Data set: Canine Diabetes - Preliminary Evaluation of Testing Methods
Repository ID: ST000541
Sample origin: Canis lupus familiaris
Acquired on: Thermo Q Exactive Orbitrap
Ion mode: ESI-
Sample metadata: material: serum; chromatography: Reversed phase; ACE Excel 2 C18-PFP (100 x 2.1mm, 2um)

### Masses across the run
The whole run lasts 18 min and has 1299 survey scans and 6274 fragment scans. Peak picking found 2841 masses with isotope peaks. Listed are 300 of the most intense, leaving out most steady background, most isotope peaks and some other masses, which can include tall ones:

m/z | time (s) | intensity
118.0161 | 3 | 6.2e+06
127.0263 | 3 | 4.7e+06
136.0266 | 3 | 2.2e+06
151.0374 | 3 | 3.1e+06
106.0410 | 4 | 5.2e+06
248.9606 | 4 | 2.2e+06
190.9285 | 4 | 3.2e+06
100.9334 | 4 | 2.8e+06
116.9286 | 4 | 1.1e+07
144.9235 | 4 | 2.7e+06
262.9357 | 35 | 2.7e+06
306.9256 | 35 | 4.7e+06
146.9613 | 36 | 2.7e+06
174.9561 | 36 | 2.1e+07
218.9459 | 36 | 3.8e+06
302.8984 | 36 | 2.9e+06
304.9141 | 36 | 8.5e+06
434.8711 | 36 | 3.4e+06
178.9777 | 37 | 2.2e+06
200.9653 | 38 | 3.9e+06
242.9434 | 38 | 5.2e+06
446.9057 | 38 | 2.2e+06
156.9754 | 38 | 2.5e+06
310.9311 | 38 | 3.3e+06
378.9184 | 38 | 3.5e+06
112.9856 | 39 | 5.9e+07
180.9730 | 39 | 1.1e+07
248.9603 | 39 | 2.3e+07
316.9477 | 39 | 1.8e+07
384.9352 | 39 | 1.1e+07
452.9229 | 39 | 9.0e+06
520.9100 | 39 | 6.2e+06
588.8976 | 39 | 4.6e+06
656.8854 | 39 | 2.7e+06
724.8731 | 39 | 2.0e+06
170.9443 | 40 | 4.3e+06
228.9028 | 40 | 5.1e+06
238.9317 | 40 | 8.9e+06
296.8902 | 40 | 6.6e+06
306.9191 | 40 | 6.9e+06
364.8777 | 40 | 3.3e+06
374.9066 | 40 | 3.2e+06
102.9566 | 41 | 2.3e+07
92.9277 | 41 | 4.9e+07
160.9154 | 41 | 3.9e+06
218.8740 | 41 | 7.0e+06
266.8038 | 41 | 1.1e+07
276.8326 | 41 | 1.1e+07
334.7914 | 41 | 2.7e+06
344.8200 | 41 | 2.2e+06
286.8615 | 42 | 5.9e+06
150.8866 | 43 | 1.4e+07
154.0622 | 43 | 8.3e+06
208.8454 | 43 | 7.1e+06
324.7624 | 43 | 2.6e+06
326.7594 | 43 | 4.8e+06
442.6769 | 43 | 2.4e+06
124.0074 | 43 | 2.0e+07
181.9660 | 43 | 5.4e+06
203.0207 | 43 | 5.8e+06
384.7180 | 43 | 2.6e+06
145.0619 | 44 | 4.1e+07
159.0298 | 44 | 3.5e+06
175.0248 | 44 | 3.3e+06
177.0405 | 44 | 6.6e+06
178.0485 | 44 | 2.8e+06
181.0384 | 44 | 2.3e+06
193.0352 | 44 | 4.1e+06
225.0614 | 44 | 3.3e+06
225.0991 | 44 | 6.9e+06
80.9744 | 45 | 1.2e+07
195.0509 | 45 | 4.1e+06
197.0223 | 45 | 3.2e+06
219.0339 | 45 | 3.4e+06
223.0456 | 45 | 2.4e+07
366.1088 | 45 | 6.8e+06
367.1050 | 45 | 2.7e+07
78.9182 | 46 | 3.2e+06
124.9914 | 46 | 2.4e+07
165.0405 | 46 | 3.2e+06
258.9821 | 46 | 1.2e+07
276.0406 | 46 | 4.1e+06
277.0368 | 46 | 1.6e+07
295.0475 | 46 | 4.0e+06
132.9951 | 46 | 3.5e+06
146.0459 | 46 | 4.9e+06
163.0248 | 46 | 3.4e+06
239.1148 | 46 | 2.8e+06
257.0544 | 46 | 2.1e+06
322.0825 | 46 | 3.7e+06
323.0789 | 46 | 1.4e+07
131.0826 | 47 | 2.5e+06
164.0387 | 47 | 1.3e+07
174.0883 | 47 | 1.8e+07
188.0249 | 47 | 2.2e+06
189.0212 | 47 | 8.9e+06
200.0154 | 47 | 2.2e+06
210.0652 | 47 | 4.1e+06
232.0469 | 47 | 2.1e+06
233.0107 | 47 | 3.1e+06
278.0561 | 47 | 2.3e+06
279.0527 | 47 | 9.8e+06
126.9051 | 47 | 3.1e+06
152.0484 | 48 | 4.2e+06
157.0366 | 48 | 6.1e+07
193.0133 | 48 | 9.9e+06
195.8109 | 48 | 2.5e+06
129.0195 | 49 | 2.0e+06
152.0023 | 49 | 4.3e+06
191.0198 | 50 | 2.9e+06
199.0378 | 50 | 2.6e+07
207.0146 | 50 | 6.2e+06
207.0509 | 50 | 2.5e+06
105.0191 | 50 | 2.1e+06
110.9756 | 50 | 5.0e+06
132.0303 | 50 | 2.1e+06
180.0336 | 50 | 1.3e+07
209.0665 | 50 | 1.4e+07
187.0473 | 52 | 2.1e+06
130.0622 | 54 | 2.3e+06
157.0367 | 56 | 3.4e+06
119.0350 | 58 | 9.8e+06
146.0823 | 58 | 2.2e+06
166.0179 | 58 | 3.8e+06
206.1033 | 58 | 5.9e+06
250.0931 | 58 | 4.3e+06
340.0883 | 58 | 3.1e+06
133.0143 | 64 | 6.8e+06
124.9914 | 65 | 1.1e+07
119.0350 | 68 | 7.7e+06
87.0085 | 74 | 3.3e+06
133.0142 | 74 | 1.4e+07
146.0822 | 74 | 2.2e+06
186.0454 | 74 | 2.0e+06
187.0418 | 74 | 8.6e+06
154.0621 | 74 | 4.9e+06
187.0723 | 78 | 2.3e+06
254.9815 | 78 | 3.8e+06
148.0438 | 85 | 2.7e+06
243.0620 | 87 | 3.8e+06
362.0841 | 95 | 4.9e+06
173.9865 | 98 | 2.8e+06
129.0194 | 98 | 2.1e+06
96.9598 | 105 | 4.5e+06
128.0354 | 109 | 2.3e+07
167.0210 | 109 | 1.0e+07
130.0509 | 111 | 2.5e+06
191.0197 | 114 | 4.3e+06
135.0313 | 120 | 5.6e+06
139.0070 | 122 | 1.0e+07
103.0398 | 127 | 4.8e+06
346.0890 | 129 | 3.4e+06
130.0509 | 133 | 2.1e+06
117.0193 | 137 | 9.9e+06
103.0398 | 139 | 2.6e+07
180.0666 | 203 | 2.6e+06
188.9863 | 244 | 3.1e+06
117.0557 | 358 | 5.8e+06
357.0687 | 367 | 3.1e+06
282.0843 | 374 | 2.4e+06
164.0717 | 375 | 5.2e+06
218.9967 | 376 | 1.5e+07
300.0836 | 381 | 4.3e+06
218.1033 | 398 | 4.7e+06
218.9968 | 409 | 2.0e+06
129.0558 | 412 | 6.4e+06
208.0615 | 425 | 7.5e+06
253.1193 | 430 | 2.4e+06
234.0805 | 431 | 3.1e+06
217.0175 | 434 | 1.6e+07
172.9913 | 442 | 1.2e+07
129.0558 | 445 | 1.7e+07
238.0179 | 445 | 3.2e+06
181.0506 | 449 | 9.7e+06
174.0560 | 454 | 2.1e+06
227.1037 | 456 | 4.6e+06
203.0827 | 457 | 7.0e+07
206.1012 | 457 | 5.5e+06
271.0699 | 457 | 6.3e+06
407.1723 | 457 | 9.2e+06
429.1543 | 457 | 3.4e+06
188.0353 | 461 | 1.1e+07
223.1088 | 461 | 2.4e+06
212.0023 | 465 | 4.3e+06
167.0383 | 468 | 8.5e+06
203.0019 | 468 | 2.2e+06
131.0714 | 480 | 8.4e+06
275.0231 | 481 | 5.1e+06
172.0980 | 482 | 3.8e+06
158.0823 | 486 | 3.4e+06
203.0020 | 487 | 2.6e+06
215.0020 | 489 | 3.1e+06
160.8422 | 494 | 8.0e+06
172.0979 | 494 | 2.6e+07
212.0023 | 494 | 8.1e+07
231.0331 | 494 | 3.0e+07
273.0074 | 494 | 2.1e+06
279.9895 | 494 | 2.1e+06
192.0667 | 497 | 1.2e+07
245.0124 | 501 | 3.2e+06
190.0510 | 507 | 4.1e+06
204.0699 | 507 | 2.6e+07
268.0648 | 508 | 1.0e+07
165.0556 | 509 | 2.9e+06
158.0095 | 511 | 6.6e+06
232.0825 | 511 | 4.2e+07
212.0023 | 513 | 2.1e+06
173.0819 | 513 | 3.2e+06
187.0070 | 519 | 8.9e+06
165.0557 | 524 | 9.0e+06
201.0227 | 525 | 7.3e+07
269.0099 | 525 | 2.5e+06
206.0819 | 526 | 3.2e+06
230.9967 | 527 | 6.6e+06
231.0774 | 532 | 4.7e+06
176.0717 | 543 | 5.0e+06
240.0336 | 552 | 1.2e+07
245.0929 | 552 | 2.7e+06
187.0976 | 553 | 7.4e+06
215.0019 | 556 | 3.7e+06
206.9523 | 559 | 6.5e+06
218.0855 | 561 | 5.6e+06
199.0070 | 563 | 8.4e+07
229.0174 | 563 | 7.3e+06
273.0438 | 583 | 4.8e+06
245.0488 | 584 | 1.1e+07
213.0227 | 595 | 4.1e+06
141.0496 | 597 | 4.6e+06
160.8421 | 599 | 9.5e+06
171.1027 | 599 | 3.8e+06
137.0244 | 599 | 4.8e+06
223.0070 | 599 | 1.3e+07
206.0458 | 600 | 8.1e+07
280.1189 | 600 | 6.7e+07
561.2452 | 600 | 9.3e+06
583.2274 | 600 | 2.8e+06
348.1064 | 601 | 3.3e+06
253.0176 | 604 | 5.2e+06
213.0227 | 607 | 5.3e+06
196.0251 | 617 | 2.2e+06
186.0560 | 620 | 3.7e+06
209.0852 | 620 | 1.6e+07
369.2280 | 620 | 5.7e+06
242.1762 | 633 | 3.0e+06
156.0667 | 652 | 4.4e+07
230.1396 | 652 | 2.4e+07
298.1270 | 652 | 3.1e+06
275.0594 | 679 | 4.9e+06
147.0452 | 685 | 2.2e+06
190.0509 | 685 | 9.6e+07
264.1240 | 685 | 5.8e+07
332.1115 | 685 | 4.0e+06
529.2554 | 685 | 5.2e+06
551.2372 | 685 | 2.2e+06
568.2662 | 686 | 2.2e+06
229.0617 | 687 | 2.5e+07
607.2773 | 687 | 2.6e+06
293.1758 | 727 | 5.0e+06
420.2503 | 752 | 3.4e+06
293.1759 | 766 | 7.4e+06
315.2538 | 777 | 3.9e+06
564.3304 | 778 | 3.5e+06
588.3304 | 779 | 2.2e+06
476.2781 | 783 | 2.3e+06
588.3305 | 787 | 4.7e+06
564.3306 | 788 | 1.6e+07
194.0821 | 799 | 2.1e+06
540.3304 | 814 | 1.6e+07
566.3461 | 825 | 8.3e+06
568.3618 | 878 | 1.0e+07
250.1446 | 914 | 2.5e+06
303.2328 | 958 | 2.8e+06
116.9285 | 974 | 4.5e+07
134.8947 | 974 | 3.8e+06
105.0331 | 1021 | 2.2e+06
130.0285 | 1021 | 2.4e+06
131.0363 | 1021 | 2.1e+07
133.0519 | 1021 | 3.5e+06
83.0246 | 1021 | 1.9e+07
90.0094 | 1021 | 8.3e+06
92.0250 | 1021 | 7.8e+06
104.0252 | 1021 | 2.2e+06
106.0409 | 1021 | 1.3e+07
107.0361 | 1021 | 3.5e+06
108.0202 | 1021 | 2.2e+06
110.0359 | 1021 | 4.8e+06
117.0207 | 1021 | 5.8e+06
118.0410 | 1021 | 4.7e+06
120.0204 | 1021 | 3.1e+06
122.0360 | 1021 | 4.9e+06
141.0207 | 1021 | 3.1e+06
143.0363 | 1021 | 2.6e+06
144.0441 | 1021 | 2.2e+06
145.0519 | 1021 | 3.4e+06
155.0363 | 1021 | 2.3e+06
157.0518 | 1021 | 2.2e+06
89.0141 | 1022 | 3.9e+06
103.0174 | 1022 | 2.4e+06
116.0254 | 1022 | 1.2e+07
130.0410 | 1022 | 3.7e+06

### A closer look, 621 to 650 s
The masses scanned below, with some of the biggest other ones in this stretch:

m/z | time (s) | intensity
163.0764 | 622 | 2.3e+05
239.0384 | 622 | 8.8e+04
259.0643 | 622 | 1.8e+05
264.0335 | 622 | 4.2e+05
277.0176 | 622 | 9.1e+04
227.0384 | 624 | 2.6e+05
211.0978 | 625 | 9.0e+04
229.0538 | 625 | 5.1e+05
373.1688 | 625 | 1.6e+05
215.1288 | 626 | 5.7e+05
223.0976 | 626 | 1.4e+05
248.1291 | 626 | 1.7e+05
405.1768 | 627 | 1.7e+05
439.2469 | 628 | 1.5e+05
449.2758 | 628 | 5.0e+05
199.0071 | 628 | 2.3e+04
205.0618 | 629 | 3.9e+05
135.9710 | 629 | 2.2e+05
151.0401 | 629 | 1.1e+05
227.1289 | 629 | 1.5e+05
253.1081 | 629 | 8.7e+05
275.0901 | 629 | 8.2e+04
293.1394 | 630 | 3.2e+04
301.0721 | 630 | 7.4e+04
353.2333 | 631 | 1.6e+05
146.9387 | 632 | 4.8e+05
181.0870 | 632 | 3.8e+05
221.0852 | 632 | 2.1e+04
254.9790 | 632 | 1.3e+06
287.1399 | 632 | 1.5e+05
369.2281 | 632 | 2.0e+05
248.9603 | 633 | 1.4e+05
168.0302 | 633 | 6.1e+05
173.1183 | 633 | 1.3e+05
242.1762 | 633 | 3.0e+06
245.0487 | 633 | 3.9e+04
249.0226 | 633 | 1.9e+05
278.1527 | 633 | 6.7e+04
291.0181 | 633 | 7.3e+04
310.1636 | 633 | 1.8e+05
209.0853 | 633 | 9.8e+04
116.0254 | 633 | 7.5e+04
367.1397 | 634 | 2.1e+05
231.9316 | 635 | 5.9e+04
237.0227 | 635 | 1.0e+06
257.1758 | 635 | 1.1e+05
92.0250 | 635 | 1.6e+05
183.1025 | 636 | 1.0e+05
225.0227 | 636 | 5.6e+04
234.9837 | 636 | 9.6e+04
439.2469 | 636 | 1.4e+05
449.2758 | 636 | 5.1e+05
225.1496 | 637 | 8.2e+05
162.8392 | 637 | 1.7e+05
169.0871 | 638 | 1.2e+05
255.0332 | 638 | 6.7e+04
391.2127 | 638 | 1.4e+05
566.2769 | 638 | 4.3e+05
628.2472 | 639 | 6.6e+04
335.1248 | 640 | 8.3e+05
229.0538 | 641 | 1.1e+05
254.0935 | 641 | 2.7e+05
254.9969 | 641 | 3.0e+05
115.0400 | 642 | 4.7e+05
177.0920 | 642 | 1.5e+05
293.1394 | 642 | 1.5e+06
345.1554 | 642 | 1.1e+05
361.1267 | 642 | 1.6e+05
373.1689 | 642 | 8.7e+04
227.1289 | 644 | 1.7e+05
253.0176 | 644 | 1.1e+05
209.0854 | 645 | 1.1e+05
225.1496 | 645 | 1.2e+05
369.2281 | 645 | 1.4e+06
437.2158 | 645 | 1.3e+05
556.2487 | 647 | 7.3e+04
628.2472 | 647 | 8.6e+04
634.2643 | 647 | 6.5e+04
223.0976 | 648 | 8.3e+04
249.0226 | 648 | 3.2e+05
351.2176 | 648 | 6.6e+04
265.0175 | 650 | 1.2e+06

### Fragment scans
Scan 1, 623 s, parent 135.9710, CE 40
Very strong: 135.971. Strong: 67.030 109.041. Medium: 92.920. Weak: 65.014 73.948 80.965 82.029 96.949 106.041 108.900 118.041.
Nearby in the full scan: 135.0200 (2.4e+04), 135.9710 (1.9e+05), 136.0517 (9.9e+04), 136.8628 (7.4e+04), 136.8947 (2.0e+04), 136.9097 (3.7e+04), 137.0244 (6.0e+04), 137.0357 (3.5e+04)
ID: C2H2NO4S-; most likely C2H3NO4S as [M-H]-. No structure assigned.

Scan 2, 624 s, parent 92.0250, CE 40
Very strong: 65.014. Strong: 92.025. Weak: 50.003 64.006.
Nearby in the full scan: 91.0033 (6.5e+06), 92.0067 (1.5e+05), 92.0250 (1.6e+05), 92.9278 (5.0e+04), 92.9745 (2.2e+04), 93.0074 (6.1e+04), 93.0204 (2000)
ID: C4H2N3-; most likely C4H3N3 as [M-H]-. No structure assigned.
Peak formulas, by exact mass:
  65.014: C3HN2-
  92.025: C4H2N3- precursor

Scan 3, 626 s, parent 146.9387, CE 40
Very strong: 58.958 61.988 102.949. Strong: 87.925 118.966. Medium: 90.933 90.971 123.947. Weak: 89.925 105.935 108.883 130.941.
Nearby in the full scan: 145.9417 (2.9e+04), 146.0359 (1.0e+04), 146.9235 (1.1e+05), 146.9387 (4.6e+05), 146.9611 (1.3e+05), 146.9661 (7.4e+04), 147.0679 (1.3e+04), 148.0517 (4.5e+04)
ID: Likely inorganic or metal-containing ion.

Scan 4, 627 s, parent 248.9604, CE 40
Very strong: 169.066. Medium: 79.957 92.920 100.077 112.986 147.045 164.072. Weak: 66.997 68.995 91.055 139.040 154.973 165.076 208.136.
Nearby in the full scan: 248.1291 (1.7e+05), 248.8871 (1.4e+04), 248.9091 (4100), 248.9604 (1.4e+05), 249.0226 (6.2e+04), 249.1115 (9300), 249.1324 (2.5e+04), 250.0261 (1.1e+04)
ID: Likely inorganic or metal-containing ion. A better scan would help confirm this.

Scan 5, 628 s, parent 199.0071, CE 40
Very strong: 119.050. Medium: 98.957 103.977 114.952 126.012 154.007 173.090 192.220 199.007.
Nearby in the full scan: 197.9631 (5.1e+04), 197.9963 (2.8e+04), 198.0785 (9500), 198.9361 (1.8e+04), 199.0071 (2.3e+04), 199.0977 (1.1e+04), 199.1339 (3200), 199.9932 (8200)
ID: C8H7O4S-; most likely C8H8O4S as [M-H]-. No structure assigned. Some main peaks are unassigned, so the spectrum may be mixed. The spectrum may be mixed.

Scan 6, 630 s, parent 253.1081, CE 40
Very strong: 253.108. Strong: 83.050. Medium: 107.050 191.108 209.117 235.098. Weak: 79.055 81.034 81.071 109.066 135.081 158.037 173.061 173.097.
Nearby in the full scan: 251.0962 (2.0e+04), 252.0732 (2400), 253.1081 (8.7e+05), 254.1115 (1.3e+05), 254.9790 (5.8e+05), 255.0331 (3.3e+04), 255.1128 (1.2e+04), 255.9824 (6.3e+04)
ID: C13H17O5-; most likely C13H18O5 as [M-H]-. No structure assigned.
Peak formulas, by exact mass:
  79.055: C6H7-
  81.034: C5H5O-
  81.071: C6H9-
  83.050: C5H7O-
  107.050: C7H7O-
  109.066: C7H9O-
  135.081: C9H11O-
  158.037: C10H6O2-•
  173.061: C11H9O2-
  173.097: C12H13O-
  191.108: C12H15O2-
  209.117: C12H17O3-
  235.098: C13H15O4-
  253.108: C13H17O5- precursor

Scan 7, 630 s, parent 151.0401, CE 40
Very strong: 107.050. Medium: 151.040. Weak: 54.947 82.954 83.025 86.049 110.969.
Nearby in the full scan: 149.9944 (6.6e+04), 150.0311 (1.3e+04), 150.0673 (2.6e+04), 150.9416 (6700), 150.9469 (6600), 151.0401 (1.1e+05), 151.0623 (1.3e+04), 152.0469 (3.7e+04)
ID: C8H7O3-; most likely C8H8O3 as [M-H]-. No structure assigned.
Peak formulas, by exact mass:
  107.050: C7H7O-
  151.040: C8H7O3- precursor
Structure candidates for C8H8O3 [M-H]-, most likely first:
  4-hydroxyphenylacetic acid, O=C(O)Cc1ccc(O)cc1, p=19%
  Mandelic acid, O=C(O)C(O)c1ccccc1, p=3%
  not listed, p=78%

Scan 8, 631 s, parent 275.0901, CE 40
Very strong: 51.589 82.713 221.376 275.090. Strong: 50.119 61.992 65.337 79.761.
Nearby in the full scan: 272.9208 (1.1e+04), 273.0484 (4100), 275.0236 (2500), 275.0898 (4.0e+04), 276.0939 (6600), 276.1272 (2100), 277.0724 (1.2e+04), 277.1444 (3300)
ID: Appears at about the same time as scan 6, and the two masses fit one molecule, C13H18O5, as [M-H]- there and [M+Na-2H]- here. So this ion is probably C13H16NaO5-.

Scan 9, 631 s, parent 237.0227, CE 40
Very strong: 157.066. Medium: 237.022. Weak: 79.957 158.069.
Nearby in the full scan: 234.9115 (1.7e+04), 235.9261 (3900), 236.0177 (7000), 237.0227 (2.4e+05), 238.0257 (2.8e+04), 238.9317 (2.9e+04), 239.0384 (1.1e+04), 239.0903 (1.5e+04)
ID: C11H9O4S-; most likely C11H10O4S as [M-H]-. No structure assigned.
Peak formulas, by exact mass:
  157.066: C11H9O-
  237.022: C11H9O4S- precursor
Structure candidates for C11H10O4S [M-H]-, most likely first:
  4-hydroxy-3-methylnaphthalene-1-sulfonic acid, Cc1cc(S(=O)(=O)O)c2ccccc2c1O, p=8%
  4-hydroxy-5-methylnaphthalene-1-sulfonic acid, Cc1cccc2c(S(=O)(=O)O)ccc(O)c12, p=6%
  5-hydroxy-6-methylnaphthalene-1-sulfonic acid, Cc1ccc2c(S(=O)(=O)O)cccc2c1O, p=6%
  not listed, p=80%

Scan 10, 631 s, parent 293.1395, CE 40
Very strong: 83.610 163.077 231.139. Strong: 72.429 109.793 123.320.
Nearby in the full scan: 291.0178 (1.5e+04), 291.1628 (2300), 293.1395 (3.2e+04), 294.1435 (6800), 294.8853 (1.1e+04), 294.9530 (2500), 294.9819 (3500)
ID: C16H21O5-; most likely C16H22O5 as [M-H]-. No structure assigned. Some main peaks are unassigned, so the spectrum may be mixed.

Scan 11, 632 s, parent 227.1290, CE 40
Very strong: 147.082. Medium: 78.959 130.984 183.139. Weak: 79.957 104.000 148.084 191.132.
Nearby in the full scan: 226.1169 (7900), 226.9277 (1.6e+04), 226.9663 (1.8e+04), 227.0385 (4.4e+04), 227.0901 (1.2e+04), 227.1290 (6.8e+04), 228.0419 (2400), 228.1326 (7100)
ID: C12H19O4-; most likely C12H20O4 as [M-H]-. No structure assigned. The spectrum may be mixed.
Peak formulas, by exact mass:
  147.082: C10H11O-
  183.139: C11H19O2-

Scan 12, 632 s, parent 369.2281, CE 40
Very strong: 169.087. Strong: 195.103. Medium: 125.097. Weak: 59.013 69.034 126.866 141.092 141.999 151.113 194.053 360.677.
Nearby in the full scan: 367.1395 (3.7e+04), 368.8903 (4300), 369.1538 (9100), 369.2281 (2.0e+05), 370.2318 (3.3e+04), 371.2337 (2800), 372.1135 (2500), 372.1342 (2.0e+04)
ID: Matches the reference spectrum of TXB2. Formula C20H34O6, ion [M-H]-, structure CCCCCC(O)C=CC1OC(O)CC(O)C1CC=CCCCC(=O)O. Belongs to Fatty Acyls.
Peak formulas, by exact mass:
  59.013: C2H3O2- acetate or sugar cross-ring ion
  69.034: C4H5O-
  125.097: C8H13O- (*C=CC(O)CCCCC)
  141.092: C8H13O2-
  151.113: C10H15O-
  169.087: C9H13O3-
  195.103: C11H15O3-

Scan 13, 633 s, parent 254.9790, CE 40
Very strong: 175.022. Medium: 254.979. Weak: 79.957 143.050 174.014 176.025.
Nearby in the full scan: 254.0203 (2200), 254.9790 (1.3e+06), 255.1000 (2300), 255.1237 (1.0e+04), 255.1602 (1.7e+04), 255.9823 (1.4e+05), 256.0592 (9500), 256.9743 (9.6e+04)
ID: C10H7O4S2-; most likely C10H8O4S2 as [M-H]-. No structure assigned.
Peak formulas, by exact mass:
  175.022: C10H7OS-
  254.979: C10H7O4S2- precursor

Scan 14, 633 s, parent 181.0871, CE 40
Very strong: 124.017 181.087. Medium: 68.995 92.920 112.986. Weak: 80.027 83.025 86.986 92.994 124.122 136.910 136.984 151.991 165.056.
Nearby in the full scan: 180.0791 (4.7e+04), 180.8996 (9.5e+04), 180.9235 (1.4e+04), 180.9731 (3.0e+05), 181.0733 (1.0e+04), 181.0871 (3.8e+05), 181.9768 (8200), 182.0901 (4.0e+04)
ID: C10H13O3-; most likely C10H14O3 as [M-H]-. No structure assigned.
Peak formulas, by exact mass:
  124.017: C6H4O3-•
  165.056: C9H9O3-
  181.087: C10H13O3- precursor

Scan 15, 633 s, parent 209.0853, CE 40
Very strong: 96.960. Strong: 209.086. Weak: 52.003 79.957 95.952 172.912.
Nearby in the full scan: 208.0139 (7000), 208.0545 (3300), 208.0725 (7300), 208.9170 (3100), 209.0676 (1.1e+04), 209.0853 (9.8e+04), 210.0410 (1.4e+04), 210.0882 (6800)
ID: Likely inorganic or metal-containing ion.

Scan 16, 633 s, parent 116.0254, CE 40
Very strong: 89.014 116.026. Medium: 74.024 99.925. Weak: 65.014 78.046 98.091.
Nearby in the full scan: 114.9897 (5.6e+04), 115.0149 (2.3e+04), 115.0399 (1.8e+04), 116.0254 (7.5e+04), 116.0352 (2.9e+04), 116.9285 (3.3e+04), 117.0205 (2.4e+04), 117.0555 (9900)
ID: C6H2N3-; most likely C6H3N3 as [M-H]-. No structure assigned.
Structure candidates for C6H3N3 [M-H]-, most likely first:
  prop-1-ene-1,1,3-tricarbonitrile, N#CCC=C(C#N)C#N, p=11%
  1H-pyrrole-3,4-dicarbonitrile, N#Cc1c[nH]cc1C#N, p=4%
  1H-pyrrole-2,3-dicarbonitrile, N#Cc1cc[nH]c1C#N, p=3%
  not listed, p=82%

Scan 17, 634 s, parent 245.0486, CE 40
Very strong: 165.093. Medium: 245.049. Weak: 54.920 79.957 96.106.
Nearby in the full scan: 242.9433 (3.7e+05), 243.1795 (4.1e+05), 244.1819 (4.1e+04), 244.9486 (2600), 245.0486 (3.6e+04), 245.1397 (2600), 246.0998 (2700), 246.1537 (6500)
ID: Ion formula probably C10H13O5S-.
Peak formulas, by exact mass:
  165.093: C10H13O2-
  245.049: C10H13O5S- precursor

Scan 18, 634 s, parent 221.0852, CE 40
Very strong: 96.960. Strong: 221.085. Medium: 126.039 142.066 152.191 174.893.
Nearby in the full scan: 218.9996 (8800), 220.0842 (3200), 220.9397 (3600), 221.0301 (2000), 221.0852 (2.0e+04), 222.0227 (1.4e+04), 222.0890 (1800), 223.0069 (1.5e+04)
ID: Ion formula probably C9H17O4S-.

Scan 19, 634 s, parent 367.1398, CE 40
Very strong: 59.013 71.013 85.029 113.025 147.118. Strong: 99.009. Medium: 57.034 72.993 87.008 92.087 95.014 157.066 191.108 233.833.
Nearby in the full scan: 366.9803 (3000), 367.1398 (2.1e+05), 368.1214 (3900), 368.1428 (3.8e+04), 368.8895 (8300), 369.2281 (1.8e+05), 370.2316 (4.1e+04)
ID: C18H23O8-; most likely C18H24O8 as [M-H]-. No structure assigned. Likely class: Organooxygen compounds.
Peak formulas, by exact mass:
  57.034: C3H5O-
  59.013: C2H3O2-
  71.013: C3H3O2-
  72.993: C2HO3-
  85.029: C4H5O2-
  87.008: C3H3O3-
  95.014: C5H3O2-
  99.009: C4H3O3-
  113.025: C5H5O3-
  147.118: C11H15-
  157.066: C11H9O-
  191.108: C12H15O2-

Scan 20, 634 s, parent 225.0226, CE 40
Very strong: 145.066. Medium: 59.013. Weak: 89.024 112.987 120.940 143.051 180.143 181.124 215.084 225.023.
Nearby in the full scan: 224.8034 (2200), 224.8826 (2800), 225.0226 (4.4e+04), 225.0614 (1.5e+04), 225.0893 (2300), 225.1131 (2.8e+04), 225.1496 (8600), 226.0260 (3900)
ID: Mass differences fit SO3 to 145.066. Formula candidates: C10H9O4S- 0.78. The first would be C10H10O4S as [M-H]-. If C10H9O4S-: fragments: 145.066 C10H9O-, 143.051 C10H7O-, 89.024 C3H5O3-, 59.013 C2H3O2-. The spectrum may be mixed.

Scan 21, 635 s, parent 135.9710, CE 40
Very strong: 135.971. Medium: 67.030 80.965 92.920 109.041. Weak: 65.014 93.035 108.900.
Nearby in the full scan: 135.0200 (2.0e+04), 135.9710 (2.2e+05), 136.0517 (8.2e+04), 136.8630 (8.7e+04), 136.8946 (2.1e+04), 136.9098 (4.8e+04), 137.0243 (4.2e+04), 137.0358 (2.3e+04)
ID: C2H2NO4S-; most likely C2H3NO4S as [M-H]-. No structure assigned.

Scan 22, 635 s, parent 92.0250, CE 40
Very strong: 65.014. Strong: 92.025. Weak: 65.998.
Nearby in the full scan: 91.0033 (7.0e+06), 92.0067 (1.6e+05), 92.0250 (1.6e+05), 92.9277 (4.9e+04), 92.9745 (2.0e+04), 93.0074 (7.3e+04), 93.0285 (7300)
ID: C4H2N3-; most likely C4H3N3 as [M-H]-. No structure assigned. A better scan would help confirm this. The spectrum may be mixed.
Peak formulas, by exact mass:
  65.014: C3HN2-
  92.025: C4H2N3- precursor

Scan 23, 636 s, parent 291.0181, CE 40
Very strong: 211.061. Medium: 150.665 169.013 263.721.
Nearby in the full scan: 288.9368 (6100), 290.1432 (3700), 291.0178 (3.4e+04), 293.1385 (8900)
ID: Ion formula probably C10H11O8S-.
Peak formulas, by exact mass:
  169.013: C7H5O5-
  211.061: C10H11O5-

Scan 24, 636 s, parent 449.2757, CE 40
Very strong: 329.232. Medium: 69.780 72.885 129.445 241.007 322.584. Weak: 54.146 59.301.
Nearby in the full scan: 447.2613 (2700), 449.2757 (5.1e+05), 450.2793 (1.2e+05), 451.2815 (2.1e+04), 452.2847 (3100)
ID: Ion formula probably C22H41O9-. Likely class: Fatty Acyls.
Peak formulas, by exact mass:
  329.232: C18H33O5-

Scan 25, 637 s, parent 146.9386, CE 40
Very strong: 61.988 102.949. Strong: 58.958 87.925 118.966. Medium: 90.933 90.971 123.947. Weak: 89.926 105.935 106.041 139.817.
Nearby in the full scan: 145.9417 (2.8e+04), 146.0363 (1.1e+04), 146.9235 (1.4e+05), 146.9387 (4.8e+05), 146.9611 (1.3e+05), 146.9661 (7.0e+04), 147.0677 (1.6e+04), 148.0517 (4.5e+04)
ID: Likely inorganic or metal-containing ion.

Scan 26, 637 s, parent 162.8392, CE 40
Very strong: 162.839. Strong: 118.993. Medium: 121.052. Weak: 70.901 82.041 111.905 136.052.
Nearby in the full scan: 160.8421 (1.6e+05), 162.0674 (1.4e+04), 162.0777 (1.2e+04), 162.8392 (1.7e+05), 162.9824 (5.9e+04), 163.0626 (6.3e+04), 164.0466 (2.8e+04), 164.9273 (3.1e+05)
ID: Not annotated.

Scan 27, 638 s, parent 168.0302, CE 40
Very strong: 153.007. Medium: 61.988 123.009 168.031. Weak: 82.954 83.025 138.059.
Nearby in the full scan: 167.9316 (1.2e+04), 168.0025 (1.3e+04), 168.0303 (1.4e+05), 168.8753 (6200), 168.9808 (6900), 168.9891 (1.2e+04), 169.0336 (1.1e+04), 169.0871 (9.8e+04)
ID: The ion is C7H6NO4-.

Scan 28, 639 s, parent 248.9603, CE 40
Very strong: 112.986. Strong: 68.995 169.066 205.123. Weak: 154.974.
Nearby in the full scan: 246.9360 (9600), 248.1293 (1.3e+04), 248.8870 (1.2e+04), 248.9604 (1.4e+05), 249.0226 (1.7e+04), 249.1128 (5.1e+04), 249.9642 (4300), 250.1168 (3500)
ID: Likely inorganic or metal-containing ion. A better scan would help confirm this.

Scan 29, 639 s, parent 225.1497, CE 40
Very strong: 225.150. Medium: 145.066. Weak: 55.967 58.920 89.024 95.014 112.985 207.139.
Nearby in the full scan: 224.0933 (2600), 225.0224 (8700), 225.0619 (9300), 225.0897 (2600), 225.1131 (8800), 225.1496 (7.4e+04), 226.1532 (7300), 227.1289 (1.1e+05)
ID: The ion is C13H21O3-.
Peak formulas, by exact mass:
  89.024: C3H5O3-
  95.014: C5H3O2-
  145.066: C10H9O-
  207.139: C13H19O2-
  225.150: C13H21O3- precursor

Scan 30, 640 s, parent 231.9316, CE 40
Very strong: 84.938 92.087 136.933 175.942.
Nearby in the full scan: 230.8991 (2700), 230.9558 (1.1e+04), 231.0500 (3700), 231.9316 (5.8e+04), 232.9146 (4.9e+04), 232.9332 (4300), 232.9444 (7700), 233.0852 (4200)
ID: Likely inorganic or metal-containing ion.

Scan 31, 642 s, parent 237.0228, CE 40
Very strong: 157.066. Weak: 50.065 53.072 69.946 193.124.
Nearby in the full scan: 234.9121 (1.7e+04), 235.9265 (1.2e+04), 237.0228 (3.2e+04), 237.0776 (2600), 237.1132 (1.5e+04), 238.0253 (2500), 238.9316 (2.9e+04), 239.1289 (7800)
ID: Ion formula probably C11H9O4S-. A better scan would help confirm this.
Peak formulas, by exact mass:
  157.066: C11H9O-

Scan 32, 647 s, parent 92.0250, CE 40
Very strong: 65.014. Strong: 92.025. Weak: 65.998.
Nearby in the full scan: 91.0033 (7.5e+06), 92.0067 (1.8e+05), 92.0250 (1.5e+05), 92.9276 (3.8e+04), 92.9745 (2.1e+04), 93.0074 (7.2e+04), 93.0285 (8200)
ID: C4H2N3-; most likely C4H3N3 as [M-H]-. No structure assigned. A better scan would help confirm this. The spectrum may be mixed.
Peak formulas, by exact mass:
  65.014: C3HN2-
  92.025: C4H2N3- precursor

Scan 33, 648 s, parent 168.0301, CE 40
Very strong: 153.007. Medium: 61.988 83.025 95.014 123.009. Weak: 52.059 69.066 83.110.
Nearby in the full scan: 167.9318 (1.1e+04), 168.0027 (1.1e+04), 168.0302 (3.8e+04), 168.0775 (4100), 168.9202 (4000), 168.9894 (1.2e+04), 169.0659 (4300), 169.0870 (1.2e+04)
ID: The ion is C7H6NO4-.
Peak formulas, by exact mass:
  95.014: C5H3O2-

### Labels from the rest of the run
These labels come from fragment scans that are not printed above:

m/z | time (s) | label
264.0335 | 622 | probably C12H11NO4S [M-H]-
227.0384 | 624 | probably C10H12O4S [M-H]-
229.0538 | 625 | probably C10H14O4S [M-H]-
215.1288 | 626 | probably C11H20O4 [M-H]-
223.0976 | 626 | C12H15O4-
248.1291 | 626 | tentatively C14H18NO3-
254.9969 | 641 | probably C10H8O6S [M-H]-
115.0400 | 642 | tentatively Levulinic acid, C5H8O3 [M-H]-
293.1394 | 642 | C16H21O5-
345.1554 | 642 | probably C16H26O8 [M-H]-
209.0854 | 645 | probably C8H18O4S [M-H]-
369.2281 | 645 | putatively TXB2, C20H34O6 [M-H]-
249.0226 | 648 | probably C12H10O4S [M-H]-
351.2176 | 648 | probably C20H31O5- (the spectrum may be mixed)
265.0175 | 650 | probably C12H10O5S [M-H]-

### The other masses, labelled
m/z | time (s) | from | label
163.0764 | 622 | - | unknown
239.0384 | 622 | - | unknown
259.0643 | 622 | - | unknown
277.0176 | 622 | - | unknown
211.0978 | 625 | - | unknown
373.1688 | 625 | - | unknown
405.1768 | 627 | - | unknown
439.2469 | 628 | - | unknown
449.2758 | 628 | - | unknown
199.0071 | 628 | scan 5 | probably C8H8O4S [M-H]- (the spectrum may be mixed)
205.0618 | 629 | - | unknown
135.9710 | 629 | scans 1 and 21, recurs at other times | probably C2H3NO4S [M-H]- (perhaps background, or a peak's tail)
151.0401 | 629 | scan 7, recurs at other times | probably C8H8O3 [M-H]- (perhaps background, or a peak's tail)
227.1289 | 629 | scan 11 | probably C12H20O4 [M-H]- (the spectrum may be mixed)
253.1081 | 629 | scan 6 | probably C13H18O5 [M-H]-
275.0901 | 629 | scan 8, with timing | probably [M+Na-2H]- of the molecule that gives 253.1081 (C13H18O5)
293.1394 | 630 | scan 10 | probably C16H22O5 [M-H]- (the spectrum may be mixed)
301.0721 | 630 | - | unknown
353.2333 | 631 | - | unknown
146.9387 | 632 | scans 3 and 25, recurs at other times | probably an inorganic or metal-containing ion (perhaps background, or a peak's tail)
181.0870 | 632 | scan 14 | probably C10H14O3 [M-H]-
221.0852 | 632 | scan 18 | tentatively C9H17O4S-
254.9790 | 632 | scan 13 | probably C10H8O4S2 [M-H]-
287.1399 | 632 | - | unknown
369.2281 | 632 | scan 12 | putatively TXB2, C20H34O6 [M-H]-
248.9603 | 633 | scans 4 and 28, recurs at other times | probably an inorganic or metal-containing ion (perhaps background, or a peak's tail)
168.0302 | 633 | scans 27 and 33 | C7H6NO4-
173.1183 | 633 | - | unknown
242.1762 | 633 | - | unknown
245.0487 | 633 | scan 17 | tentatively C10H13O5S-
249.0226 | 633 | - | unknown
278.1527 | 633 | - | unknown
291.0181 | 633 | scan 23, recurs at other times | tentatively C10H11O8S- (perhaps background, or a peak's tail)
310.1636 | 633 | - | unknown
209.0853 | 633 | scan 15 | probably an inorganic or metal-containing ion
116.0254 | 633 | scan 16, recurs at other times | probably C6H3N3 [M-H]- (perhaps background, or a peak's tail)
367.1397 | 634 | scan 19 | probably C18H24O8 [M-H]-
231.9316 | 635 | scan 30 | probably an inorganic or metal-containing ion
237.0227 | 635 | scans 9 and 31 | probably C11H10O4S [M-H]-
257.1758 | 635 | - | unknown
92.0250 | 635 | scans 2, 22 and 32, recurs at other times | probably C4H3N3 [M-H]- (perhaps background, or a peak's tail)
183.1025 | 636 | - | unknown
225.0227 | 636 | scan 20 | unknown
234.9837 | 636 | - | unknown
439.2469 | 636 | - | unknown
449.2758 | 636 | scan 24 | tentatively C22H41O9-
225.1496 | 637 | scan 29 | C13H21O3-
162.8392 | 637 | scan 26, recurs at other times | unknown (perhaps background, or a peak's tail)
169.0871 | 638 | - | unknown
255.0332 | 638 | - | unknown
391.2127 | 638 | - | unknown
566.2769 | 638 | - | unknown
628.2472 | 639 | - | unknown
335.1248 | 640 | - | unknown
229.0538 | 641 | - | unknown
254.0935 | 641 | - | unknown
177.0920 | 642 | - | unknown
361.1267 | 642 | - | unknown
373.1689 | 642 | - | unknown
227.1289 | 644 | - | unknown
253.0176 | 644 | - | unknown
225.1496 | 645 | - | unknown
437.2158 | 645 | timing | probably [M-H+HCOONa]- of the molecule that gives 369.2281 (putatively TXB2)
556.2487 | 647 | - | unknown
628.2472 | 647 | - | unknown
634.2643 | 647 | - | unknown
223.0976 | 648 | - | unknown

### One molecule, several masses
- At 629 s, 2 masses probably come from one molecule, C13H18O5: 253.1081 [M-H]- and 275.0901 [M+Na-2H]-.
- At 645 s, 2 masses probably come from one molecule, putatively TXB2 (C20H34O6): 369.2281 [M-H]- and 437.2158 [M-H+HCOONa]-.